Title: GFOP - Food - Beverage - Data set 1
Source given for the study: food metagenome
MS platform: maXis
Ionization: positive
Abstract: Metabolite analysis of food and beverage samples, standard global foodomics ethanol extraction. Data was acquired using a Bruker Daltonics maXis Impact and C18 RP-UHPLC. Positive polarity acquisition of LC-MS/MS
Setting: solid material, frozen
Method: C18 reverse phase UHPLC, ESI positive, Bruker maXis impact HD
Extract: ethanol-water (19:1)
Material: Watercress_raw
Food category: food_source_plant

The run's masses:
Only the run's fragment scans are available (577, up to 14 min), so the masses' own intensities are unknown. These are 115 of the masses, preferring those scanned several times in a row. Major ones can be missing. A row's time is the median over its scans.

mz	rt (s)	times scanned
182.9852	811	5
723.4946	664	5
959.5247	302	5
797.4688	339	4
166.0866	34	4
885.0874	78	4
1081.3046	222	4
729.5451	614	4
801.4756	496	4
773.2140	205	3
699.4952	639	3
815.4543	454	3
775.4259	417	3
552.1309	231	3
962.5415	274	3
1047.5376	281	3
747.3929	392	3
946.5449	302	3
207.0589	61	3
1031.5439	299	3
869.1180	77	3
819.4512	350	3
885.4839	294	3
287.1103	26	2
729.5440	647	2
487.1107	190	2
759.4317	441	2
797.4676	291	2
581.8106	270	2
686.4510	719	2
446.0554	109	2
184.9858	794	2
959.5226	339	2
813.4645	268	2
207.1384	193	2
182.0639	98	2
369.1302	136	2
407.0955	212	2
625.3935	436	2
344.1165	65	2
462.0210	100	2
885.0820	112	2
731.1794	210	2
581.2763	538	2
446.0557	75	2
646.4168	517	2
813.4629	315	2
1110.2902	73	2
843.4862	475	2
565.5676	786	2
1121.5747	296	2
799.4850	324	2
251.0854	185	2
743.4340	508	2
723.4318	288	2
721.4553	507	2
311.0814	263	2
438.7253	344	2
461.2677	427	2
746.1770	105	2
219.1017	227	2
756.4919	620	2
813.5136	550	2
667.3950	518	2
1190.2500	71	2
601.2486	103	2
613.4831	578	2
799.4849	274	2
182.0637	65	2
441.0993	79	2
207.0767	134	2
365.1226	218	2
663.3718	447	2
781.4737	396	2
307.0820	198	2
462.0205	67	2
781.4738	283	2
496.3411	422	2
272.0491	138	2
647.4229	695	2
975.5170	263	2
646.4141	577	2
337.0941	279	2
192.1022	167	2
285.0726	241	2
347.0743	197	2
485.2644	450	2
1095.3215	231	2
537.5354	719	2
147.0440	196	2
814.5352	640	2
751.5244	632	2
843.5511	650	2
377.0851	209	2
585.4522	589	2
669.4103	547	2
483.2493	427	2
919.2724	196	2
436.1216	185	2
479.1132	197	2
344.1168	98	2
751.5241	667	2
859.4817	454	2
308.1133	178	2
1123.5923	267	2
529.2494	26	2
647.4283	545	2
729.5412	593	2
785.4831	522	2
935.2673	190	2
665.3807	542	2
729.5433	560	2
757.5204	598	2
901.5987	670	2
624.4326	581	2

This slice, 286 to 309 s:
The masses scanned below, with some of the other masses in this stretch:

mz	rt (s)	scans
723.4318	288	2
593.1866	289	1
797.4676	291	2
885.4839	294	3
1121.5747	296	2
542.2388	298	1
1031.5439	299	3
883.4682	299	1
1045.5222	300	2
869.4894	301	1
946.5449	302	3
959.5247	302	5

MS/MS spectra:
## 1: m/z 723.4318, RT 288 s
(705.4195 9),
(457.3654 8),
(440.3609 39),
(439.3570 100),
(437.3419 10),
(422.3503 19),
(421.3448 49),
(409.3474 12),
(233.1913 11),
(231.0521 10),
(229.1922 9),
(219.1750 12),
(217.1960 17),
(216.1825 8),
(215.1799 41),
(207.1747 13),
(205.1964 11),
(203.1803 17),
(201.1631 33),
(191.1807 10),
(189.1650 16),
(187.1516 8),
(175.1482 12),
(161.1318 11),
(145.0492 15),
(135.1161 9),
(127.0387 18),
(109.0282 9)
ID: Ion C39H63O12+, likely [M+H]+ of C39H62O12; structure open. (p = 0.97).
Peaks:
109.0282 = C6H5O2+
127.0387 = C6H7O3+
135.1161 = C10H15+
145.0492 = C6H9O4+
161.1318 = C12H17+
175.1482 = C13H19+
189.1650 = C14H21+
201.1631 = C15H21+
203.1803 = C15H23+
207.1747 = C14H23O+
215.1799 = C16H23+
217.1960 = C16H25+
219.1750 = C15H23O+
409.3474 = C29H45O+
437.3419 = C30H45O2+
439.3570 = C30H47O2+
705.4195 = C39H61O11+ (loss of H2O)

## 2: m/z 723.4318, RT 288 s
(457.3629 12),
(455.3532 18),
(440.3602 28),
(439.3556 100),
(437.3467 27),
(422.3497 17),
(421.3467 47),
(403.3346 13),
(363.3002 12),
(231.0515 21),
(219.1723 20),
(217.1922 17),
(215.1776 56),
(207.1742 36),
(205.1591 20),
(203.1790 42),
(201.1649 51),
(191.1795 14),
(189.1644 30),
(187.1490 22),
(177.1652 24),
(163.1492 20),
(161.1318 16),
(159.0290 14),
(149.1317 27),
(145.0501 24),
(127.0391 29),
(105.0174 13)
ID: Ion C39H63O12+, likely [M+H]+ of C39H62O12; structure open. (p = 0.96).
Peaks:
105.0174 = C3H5O4+
127.0391 = C6H7O3+
145.0501 = C6H9O4+
149.1317 = C11H17+
159.0290 = C6H7O5+
161.1318 = C12H17+
163.1492 = C12H19+
187.1490 = C14H19+
189.1644 = C14H21+
191.1795 = C14H23+
201.1649 = C15H21+
203.1790 = C15H23+
205.1591 = C14H21O+
207.1742 = C14H23O+
421.3467 = C30H45O+
437.3467 = C23H49O7+
455.3532 = C30H47O3+

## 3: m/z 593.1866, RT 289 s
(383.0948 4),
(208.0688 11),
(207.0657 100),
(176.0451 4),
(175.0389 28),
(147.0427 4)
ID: Tentatively Disinapoyl Hexoside, COc1cc(C=CC(=O)OC2OC(CO)C(O)C(O)C2OC(=O)C=Cc2cc(OC)c(O)c(OC)c2)cc(OC)c1O or a related isomer (C28H32O14, [M+H]+). (p = 0.54).
Peaks:
175.0389 = C10H7O3+
207.0657 = C11H11O4+

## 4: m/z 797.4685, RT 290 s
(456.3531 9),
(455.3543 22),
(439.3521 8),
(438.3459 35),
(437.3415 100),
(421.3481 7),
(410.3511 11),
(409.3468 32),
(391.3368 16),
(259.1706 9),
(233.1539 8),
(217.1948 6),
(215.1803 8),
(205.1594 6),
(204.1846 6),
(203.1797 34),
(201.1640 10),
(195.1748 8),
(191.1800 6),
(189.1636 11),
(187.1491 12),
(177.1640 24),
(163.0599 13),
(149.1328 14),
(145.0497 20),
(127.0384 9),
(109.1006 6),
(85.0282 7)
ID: Ion C42H69O14+, likely [M+H]+ of C42H68O14; structure open. (p = 0.94).
Peaks:
85.0282 = C4H5O2+
109.1006 = C8H13+
127.0384 = C6H7O3+
145.0497 = C6H9O4+
149.1328 = C11H17+
163.0599 = C6H11O5+
177.1640 = C13H21+
187.1491 = C14H19+
189.1636 = C14H21+
191.1800 = C14H23+
195.1748 = C13H23O+
201.1640 = C15H21+
203.1797 = C15H23+
205.1594 = C14H21O+
215.1803 = C16H23+
217.1948 = C16H25+
233.1539 = C15H21O2+
391.3368 = C29H43+
409.3468 = C29H45O+
421.3481 = C30H45O+
437.3415 = C30H45O2+

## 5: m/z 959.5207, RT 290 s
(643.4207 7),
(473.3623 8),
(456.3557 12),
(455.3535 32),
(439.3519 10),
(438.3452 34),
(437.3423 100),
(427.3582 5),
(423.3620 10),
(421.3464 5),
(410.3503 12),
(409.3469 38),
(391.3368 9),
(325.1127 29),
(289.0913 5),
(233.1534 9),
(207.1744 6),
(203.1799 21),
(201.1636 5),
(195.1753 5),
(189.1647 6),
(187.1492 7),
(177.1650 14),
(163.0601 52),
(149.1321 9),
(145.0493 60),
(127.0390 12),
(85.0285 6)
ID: [M+H]+ of C48H78O19: 3-Glu(1-2)Glu-28-Glu Hederagenin (NMR), CC1(C)CCC2(C(=O)OC3OC(CO)C(O)C(O)C3O)CCC3(C)C(=CCC4C5(C)CCC(OC6OC(CO)C(O)C(O)C6OC6OC(CO)C(O)C(O)C6O)C(C)(CO)C5CCC43C)C2C1, or an isomer much like it. (p = 0.93).
Peaks:
85.0285 = C4H5O2+
127.0390 = C6H7O3+
145.0493 = C6H9O4+
149.1321 = C11H17+
163.0601 = C6H11O5+
187.1492 = C14H19+
189.1647 = C14H21+
195.1753 = C13H23O+
201.1636 = C15H21+
203.1799 = C15H23+
207.1744 = C14H23O+
233.1534 = C15H21O2+
289.0913 = C12H17O8+
325.1127 = C12H21O10+
391.3368 = C29H43+
409.3469 = C29H45O+
421.3464 = C30H45O+
423.3620 = C30H47O+
427.3582 = C29H47O2+
437.3423 = C30H45O2+
455.3535 = C30H47O3+
473.3623 = C30H49O4+
643.4207 = C38H59O8+

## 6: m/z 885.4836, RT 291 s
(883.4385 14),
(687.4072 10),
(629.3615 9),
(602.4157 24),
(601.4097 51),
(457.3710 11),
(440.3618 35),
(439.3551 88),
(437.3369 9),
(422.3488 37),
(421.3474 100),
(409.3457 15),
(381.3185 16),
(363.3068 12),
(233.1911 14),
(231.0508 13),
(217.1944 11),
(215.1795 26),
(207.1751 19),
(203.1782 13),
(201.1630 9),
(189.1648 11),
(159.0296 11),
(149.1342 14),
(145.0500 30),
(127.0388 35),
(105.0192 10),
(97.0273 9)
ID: Ion formula probably C45H73O17+. (p = 0.57).
Peaks:
105.0192 = C3H5O4+
127.0388 = C6H7O3+
145.0500 = C6H9O4+
159.0296 = C6H7O5+
189.1648 = C14H21+
201.1630 = C15H21+
207.1751 = C14H23O+
215.1795 = C16H23+
217.1944 = C16H25+
231.0508 = C9H11O7+
233.1911 = C16H25O+
409.3457 = C29H45O+
421.3474 = C30H45O+
601.4097 = C36H57O7+

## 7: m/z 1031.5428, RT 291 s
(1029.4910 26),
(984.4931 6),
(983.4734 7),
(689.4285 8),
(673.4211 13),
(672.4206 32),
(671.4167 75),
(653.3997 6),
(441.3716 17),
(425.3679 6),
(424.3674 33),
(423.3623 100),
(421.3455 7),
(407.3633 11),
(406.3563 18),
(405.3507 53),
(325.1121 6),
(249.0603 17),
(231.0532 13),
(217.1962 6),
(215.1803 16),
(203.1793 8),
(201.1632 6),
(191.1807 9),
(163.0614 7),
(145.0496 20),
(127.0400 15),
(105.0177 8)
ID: Ion C51H83O21+, likely [M+H]+ of C51H82O21; structure open. (p = 0.94).
Peaks:
105.0177 = C3H5O4+
127.0400 = C6H7O3+
145.0496 = C6H9O4+
201.1632 = C15H21+
203.1793 = C15H23+
215.1803 = C16H23+
217.1962 = C16H25+
249.0603 = C9H13O8+
325.1121 = C12H21O10+
405.3507 = C30H45+
421.3455 = C30H45O+
423.3623 = C30H47O+
441.3716 = C30H49O2+
671.4167 = C39H59O9+
689.4285 = C39H61O10+

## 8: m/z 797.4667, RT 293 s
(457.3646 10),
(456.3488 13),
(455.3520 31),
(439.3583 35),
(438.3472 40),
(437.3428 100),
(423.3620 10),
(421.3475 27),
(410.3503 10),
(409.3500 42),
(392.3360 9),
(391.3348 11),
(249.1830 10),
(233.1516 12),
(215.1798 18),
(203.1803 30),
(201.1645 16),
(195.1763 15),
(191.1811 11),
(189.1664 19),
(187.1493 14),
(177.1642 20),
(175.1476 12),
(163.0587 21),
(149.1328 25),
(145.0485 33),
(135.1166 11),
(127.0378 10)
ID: Ion C42H69O14+, likely [M+H]+ of C42H68O14; structure open. (p = 0.93). Class: Prenol lipids.
Peaks:
135.1166 = C10H15+
149.1328 = C11H17+
175.1476 = C13H19+
177.1642 = C13H21+
187.1493 = C14H19+
201.1645 = C15H21+
203.1803 = C15H23+
215.1798 = C16H23+
421.3475 = C30H45O+
423.3620 = C30H47O+
437.3428 = C30H45O2+
439.3583 = C30H47O2+
455.3520 = C30H47O3+

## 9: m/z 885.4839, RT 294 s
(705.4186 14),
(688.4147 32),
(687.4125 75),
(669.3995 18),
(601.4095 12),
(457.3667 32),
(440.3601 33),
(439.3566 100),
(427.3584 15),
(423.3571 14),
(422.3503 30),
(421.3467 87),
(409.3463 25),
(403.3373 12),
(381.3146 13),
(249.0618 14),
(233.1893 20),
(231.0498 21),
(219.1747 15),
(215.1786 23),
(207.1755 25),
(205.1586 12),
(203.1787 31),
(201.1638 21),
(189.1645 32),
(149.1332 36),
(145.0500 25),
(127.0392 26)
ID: Ion C45H73O17+, likely [M+H]+ of C45H72O17; structure open. (p = 0.95).
Peaks:
127.0392 = C6H7O3+
145.0500 = C6H9O4+
149.1332 = C11H17+
189.1645 = C14H21+
201.1638 = C15H21+
203.1787 = C15H23+
205.1586 = C14H21O+
207.1755 = C14H23O+
219.1747 = C15H23O+
231.0498 = C9H11O7+
233.1893 = C16H25O+
381.3146 = C27H41O+
403.3373 = C30H43+
409.3463 = C29H45O+
421.3467 = C30H45O+
427.3584 = C29H47O2+
439.3566 = C30H47O2+
457.3667 = C30H49O3+
601.4095 = C36H57O7+
687.4125 = C39H59O10+

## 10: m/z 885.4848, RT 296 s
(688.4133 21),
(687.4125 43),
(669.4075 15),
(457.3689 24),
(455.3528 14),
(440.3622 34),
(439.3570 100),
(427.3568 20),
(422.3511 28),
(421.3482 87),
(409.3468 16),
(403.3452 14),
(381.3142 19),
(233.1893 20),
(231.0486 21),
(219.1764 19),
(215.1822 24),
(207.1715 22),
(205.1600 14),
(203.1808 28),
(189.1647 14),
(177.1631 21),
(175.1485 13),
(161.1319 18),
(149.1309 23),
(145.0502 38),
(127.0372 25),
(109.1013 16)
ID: Ion C45H73O17+, likely [M+H]+ of C45H72O17; structure open. (p = 0.95).
Peaks:
109.1013 = C8H13+
145.0502 = C6H9O4+
161.1319 = C12H17+
175.1485 = C13H19+
177.1631 = C13H21+
189.1647 = C14H21+
233.1893 = C16H25O+
409.3468 = C29H45O+
421.3482 = C30H45O+
427.3568 = C29H47O2+
439.3570 = C30H47O2+
455.3528 = C30H47O3+
457.3689 = C30H49O3+
669.4075 = C32H61O14+
687.4125 = C39H59O10+

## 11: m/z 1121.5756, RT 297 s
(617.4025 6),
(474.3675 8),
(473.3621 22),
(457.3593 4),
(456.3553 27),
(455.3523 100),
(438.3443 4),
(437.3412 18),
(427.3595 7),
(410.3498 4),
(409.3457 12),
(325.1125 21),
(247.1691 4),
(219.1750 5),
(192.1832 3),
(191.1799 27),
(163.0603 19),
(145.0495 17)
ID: Tentatively CC1(C)CCC2(C(=O)OC3OC(CO)C(O)C(O)C3O)CCC3(C)C(=CCC4C5(C)CCC(OC6OC(CO)C(O)C(OC7OC(CO)C(O)C(O)C7O)C6OC6OC(CO)C(O)C(O)C6O)C(C)(CO)C5CCC43C)C2C1 or a related isomer (C54H88O24, [M+H]+). (p = 0.52). Class: Prenol lipids.
Peaks:
145.0495 = C6H9O4+
163.0603 = C6H11O5+
191.1799 = C14H23+
219.1750 = C15H23O+
247.1691 = C16H23O2+
325.1125 = C12H21O10+
409.3457 = C29H45O+
437.3412 = C30H45O2+
455.3523 = C30H47O3+
473.3621 = C30H49O4+

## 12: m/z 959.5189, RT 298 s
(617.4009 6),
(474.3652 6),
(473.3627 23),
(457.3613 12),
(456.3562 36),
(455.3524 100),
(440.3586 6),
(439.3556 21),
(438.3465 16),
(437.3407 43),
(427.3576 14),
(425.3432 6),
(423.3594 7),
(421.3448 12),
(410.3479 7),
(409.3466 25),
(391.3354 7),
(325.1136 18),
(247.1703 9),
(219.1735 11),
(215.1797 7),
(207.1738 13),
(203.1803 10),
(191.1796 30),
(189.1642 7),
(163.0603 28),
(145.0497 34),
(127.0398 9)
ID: [M+H]+ of C48H78O19: 3-Glu(1-2)Glu-28-Glu Hederagenin (NMR), CC1(C)CCC2(C(=O)OC3OC(CO)C(O)C(O)C3O)CCC3(C)C(=CCC4C5(C)CCC(OC6OC(CO)C(O)C(O)C6OC6OC(CO)C(O)C(O)C6O)C(C)(CO)C5CCC43C)C2C1, or an isomer much like it. (p = 0.92).
Peaks:
127.0398 = C6H7O3+
145.0497 = C6H9O4+
163.0603 = C6H11O5+
189.1642 = C14H21+
191.1796 = C14H23+
203.1803 = C15H23+
207.1738 = C14H23O+
215.1797 = C16H23+
247.1703 = C16H23O2+
325.1136 = C12H21O10+
391.3354 = C29H43+
409.3466 = C29H45O+
425.3432 = C29H45O2+
427.3576 = C29H47O2+
437.3407 = C30H45O2+
455.3524 = C30H47O3+
473.3627 = C30H49O4+

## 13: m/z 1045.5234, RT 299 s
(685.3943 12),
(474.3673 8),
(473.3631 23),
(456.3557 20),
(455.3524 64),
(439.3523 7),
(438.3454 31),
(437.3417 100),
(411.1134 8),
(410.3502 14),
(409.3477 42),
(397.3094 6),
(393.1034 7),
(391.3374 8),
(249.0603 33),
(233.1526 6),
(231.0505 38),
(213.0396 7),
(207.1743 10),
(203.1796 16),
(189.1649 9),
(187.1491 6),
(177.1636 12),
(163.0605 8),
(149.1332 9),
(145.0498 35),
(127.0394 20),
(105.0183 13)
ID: Ion C51H81O22+, likely [M+H]+ of C51H80O22; structure open. (p = 0.98). Class: Prenol lipids.
Peaks:
105.0183 = C3H5O4+
127.0394 = C6H7O3+
145.0498 = C6H9O4+
149.1332 = C11H17+
163.0605 = C6H11O5+
177.1636 = C13H21+
187.1491 = C14H19+
189.1649 = C14H21+
203.1796 = C15H23+
207.1743 = C14H23O+
213.0396 = C9H9O6+
231.0505 = C9H11O7+
249.0603 = C9H13O8+
391.3374 = C29H43+
393.1034 = C15H21O12+
397.3094 = C27H41O2+
409.3477 = C29H45O+
411.1134 = C15H23O13+
437.3417 = C30H45O2+
455.3524 = C30H47O3+
473.3631 = C30H49O4+
685.3943 = C39H57O10+

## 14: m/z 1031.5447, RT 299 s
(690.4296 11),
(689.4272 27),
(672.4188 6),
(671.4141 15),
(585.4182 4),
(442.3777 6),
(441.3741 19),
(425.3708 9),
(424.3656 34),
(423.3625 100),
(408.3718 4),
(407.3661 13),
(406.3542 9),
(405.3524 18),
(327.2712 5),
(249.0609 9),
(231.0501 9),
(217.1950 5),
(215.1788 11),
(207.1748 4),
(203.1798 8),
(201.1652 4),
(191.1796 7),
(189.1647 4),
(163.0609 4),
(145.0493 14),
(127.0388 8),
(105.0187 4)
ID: Ion C51H83O21+, likely [M+H]+ of C51H82O21; structure open. (p = 0.96).
Peaks:
105.0187 = C3H5O4+
127.0388 = C6H7O3+
145.0493 = C6H9O4+
163.0609 = C6H11O5+
191.1796 = C14H23+
203.1798 = C15H23+
207.1748 = C14H23O+
215.1788 = C16H23+
217.1950 = C16H25+
231.0501 = C9H11O7+
249.0609 = C9H13O8+
405.3524 = C30H45+
423.3625 = C30H47O+
441.3741 = C30H49O2+
671.4141 = C39H59O9+
689.4272 = C39H61O10+

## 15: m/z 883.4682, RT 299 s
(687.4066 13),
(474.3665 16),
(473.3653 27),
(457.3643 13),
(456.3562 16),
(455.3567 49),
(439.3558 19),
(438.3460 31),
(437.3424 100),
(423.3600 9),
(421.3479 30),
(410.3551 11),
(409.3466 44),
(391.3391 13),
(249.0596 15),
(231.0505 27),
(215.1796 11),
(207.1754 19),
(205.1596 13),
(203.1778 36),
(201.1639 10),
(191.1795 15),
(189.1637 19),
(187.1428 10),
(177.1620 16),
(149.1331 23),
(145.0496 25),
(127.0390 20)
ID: Ion formula probably C45H71O17+. (p = 0.73).
Peaks:
127.0390 = C6H7O3+
145.0496 = C6H9O4+
149.1331 = C11H17+
189.1637 = C14H21+
191.1795 = C14H23+
201.1639 = C15H21+
205.1596 = C14H21O+
207.1754 = C14H23O+
215.1796 = C16H23+
231.0505 = C9H11O7+
409.3466 = C29H45O+
410.3551 = C29H46O+•
421.3479 = C30H45O+
437.3424 = C30H45O2+

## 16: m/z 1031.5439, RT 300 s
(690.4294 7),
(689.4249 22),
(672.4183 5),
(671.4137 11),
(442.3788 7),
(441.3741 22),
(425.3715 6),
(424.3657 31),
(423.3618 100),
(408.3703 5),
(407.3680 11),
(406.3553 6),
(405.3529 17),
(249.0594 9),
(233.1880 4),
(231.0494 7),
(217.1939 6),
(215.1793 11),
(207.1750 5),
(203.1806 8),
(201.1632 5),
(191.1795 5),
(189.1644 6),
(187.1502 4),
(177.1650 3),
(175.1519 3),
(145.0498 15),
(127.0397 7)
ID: Ion C51H83O21+, likely [M+H]+ of C51H82O21; structure open. (p = 0.96).
Peaks:
127.0397 = C6H7O3+
145.0498 = C6H9O4+
189.1644 = C14H21+
191.1795 = C14H23+
201.1632 = C15H21+
203.1806 = C15H23+
207.1750 = C14H23O+
215.1793 = C16H23+
231.0494 = C9H11O7+
405.3529 = C30H45+
407.3680 = C30H47+
423.3618 = C30H47O+
441.3741 = C30H49O2+
671.4137 = C39H59O9+
689.4249 = C39H61O10+

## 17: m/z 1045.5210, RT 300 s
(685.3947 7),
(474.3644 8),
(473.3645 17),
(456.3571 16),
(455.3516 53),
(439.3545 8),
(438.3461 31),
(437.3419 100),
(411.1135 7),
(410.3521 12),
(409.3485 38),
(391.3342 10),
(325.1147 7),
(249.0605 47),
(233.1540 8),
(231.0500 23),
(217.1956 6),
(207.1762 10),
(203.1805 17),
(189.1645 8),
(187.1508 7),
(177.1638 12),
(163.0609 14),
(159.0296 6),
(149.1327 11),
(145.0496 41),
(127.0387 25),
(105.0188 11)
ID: Ion C51H81O22+, likely [M+H]+ of C51H80O22; structure open. (p = 0.98). Class: Prenol lipids.
Peaks:
105.0188 = C3H5O4+
127.0387 = C6H7O3+
145.0496 = C6H9O4+
149.1327 = C11H17+
159.0296 = C6H7O5+
163.0609 = C6H11O5+
177.1638 = C13H21+
189.1645 = C14H21+
203.1805 = C15H23+
217.1956 = C16H25+
231.0500 = C9H11O7+
233.1540 = C15H21O2+
249.0605 = C9H13O8+
411.1135 = C15H23O13+
437.3419 = C30H45O2+
455.3516 = C30H47O3+
473.3645 = C30H49O4+
685.3947 = C39H57O10+

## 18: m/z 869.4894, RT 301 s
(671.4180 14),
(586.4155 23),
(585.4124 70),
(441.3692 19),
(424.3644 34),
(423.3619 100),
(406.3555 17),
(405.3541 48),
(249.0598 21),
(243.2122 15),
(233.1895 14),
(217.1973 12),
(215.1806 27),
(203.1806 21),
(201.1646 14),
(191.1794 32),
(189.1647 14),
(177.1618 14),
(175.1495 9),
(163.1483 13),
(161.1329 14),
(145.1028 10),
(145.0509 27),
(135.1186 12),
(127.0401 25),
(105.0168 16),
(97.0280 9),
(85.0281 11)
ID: Ion C45H73O16+, likely [M+H]+ of C45H72O16; structure open.

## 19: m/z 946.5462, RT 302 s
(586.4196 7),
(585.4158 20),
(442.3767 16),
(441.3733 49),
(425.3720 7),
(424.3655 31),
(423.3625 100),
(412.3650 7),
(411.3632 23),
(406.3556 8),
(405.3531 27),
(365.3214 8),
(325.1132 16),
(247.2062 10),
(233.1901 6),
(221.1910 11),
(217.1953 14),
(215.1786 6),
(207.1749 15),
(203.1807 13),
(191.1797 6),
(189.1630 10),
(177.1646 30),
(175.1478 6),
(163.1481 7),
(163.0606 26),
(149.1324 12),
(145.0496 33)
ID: By mass alone: 163.1481 C12H19+, 163.0606 C6H11O5+, 149.1324 C11H17+, 145.0496 C6H9O4+. Possible markers: 163.0606 (hexose oxonium). No formula scored well. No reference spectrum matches.

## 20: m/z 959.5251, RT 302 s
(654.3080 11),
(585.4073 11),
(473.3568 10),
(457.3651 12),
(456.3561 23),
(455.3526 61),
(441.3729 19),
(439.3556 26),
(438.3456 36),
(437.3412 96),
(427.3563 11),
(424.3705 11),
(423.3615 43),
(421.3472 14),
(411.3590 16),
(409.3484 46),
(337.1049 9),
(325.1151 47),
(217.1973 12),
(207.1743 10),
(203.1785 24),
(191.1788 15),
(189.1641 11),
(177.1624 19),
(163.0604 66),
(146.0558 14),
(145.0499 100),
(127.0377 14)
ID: [M+H]+ of C48H78O19: 3-Glu(1-2)Glu-28-Glu Hederagenin (NMR), CC1(C)CCC2(C(=O)OC3OC(CO)C(O)C(O)C3O)CCC3(C)C(=CCC4C5(C)CCC(OC6OC(CO)C(O)C(O)C6OC6OC(CO)C(O)C(O)C6O)C(C)(CO)C5CCC43C)C2C1, or an isomer much like it. (p = 0.92).
Peaks:
145.0499 = C6H9O4+
163.0604 = C6H11O5+
189.1641 = C14H21+
191.1788 = C14H23+
207.1743 = C14H23O+
421.3472 = C30H45O+
423.3615 = C30H47O+
424.3705 = C30H48O+•
427.3563 = C29H47O2+
437.3412 = C30H45O2+
441.3729 = C30H49O2+
455.3526 = C30H47O3+
654.3080 = C29H50O16+•

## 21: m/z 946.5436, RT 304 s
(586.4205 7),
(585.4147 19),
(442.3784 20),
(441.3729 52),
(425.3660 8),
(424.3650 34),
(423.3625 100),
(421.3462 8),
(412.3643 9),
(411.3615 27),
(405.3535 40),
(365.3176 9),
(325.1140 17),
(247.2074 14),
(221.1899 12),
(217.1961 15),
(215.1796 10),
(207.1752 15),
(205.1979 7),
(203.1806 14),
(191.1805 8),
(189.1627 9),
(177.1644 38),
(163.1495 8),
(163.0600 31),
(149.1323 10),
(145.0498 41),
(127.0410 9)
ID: By mass alone: 149.1323 C11H17+, 145.0498 C6H9O4+. No formula scored well. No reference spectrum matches.

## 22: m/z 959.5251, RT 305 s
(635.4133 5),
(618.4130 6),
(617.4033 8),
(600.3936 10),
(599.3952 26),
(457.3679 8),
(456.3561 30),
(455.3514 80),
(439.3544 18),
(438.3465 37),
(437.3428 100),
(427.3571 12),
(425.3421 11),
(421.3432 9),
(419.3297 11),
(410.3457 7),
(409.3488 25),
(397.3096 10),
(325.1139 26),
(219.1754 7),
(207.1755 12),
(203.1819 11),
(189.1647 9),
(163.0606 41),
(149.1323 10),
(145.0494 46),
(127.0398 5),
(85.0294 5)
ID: [M+H]+ of C48H78O19: 3-Glu(1-2)Glu-28-Glu Hederagenin (NMR), CC1(C)CCC2(C(=O)OC3OC(CO)C(O)C(O)C3O)CCC3(C)C(=CCC4C5(C)CCC(OC6OC(CO)C(O)C(O)C6OC6OC(CO)C(O)C(O)C6O)C(C)(CO)C5CCC43C)C2C1, or an isomer much like it. (p = 0.92). Class: Prenol lipids.
Peaks:
85.0294 = C4H5O2+
127.0398 = C6H7O3+
145.0494 = C6H9O4+
149.1323 = C11H17+
163.0606 = C6H11O5+
189.1647 = C14H21+
207.1755 = C14H23O+
219.1754 = C15H23O+
325.1139 = C12H21O10+
397.3096 = C27H41O2+
425.3421 = C29H45O2+
427.3571 = C29H47O2+
437.3428 = C30H45O2+
455.3514 = C30H47O3+
457.3679 = C30H49O3+
599.3952 = C36H55O7+
617.4033 = C36H57O8+

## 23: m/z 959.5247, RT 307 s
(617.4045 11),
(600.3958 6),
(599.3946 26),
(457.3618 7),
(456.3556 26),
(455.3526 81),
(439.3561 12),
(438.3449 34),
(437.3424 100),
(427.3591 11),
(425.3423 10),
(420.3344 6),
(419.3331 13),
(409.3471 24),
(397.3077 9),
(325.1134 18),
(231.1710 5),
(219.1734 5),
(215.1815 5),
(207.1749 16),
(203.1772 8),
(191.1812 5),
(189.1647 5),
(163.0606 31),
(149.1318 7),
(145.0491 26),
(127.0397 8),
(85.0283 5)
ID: [M+H]+ of C48H78O19: 3-Glu(1-2)Glu-28-Glu Hederagenin (NMR), CC1(C)CCC2(C(=O)OC3OC(CO)C(O)C(O)C3O)CCC3(C)C(=CCC4C5(C)CCC(OC6OC(CO)C(O)C(O)C6OC6OC(CO)C(O)C(O)C6O)C(C)(CO)C5CCC43C)C2C1, or an isomer much like it. (p = 0.93).
Peaks:
85.0283 = C4H5O2+
127.0397 = C6H7O3+
145.0491 = C6H9O4+
149.1318 = C11H17+
163.0606 = C6H11O5+
189.1647 = C14H21+
207.1749 = C14H23O+
325.1134 = C12H21O10+
409.3471 = C29H45O+
425.3423 = C29H45O2+
427.3591 = C29H47O2+
437.3424 = C30H45O2+
439.3561 = C30H47O2+
455.3526 = C30H47O3+
599.3946 = C36H55O7+
617.4045 = C36H57O8+

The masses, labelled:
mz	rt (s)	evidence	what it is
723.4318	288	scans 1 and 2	probably C39H62O12 [M+H]+
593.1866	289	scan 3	tentatively Disinapoyl Hexoside or an isomer, C28H32O14 [M+H]+
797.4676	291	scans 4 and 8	probably C42H68O14 [M+H]+
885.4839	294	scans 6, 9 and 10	probably C45H72O17 [M+H]+
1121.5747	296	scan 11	tentatively CC1(C)CCC2(C(=O)OC3OC(CO)C(O)C(O)C3O)CCC3(C)C(=CCC4C5(C)CCC(OC6OC(CO)C(O)C(OC7OC(CO)C(O)C(O)C7O)C6OC6OC(CO)C(O)C(O)C6O)C(C)(CO)C5CCC43C)C2C1 or an isomer, C54H88O24 [M+H]+
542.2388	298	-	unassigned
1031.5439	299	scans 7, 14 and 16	probably C51H82O21 [M+H]+
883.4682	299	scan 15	tentatively C45H71O17+
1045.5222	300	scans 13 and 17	probably C51H80O22 [M+H]+
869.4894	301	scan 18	probably C45H72O16 [M+H]+
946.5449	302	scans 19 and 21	unassigned
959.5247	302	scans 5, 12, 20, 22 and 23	3-Glu(1-2)Glu-28-Glu Hederagenin (NMR) or an isomer, C48H78O19 [M+H]+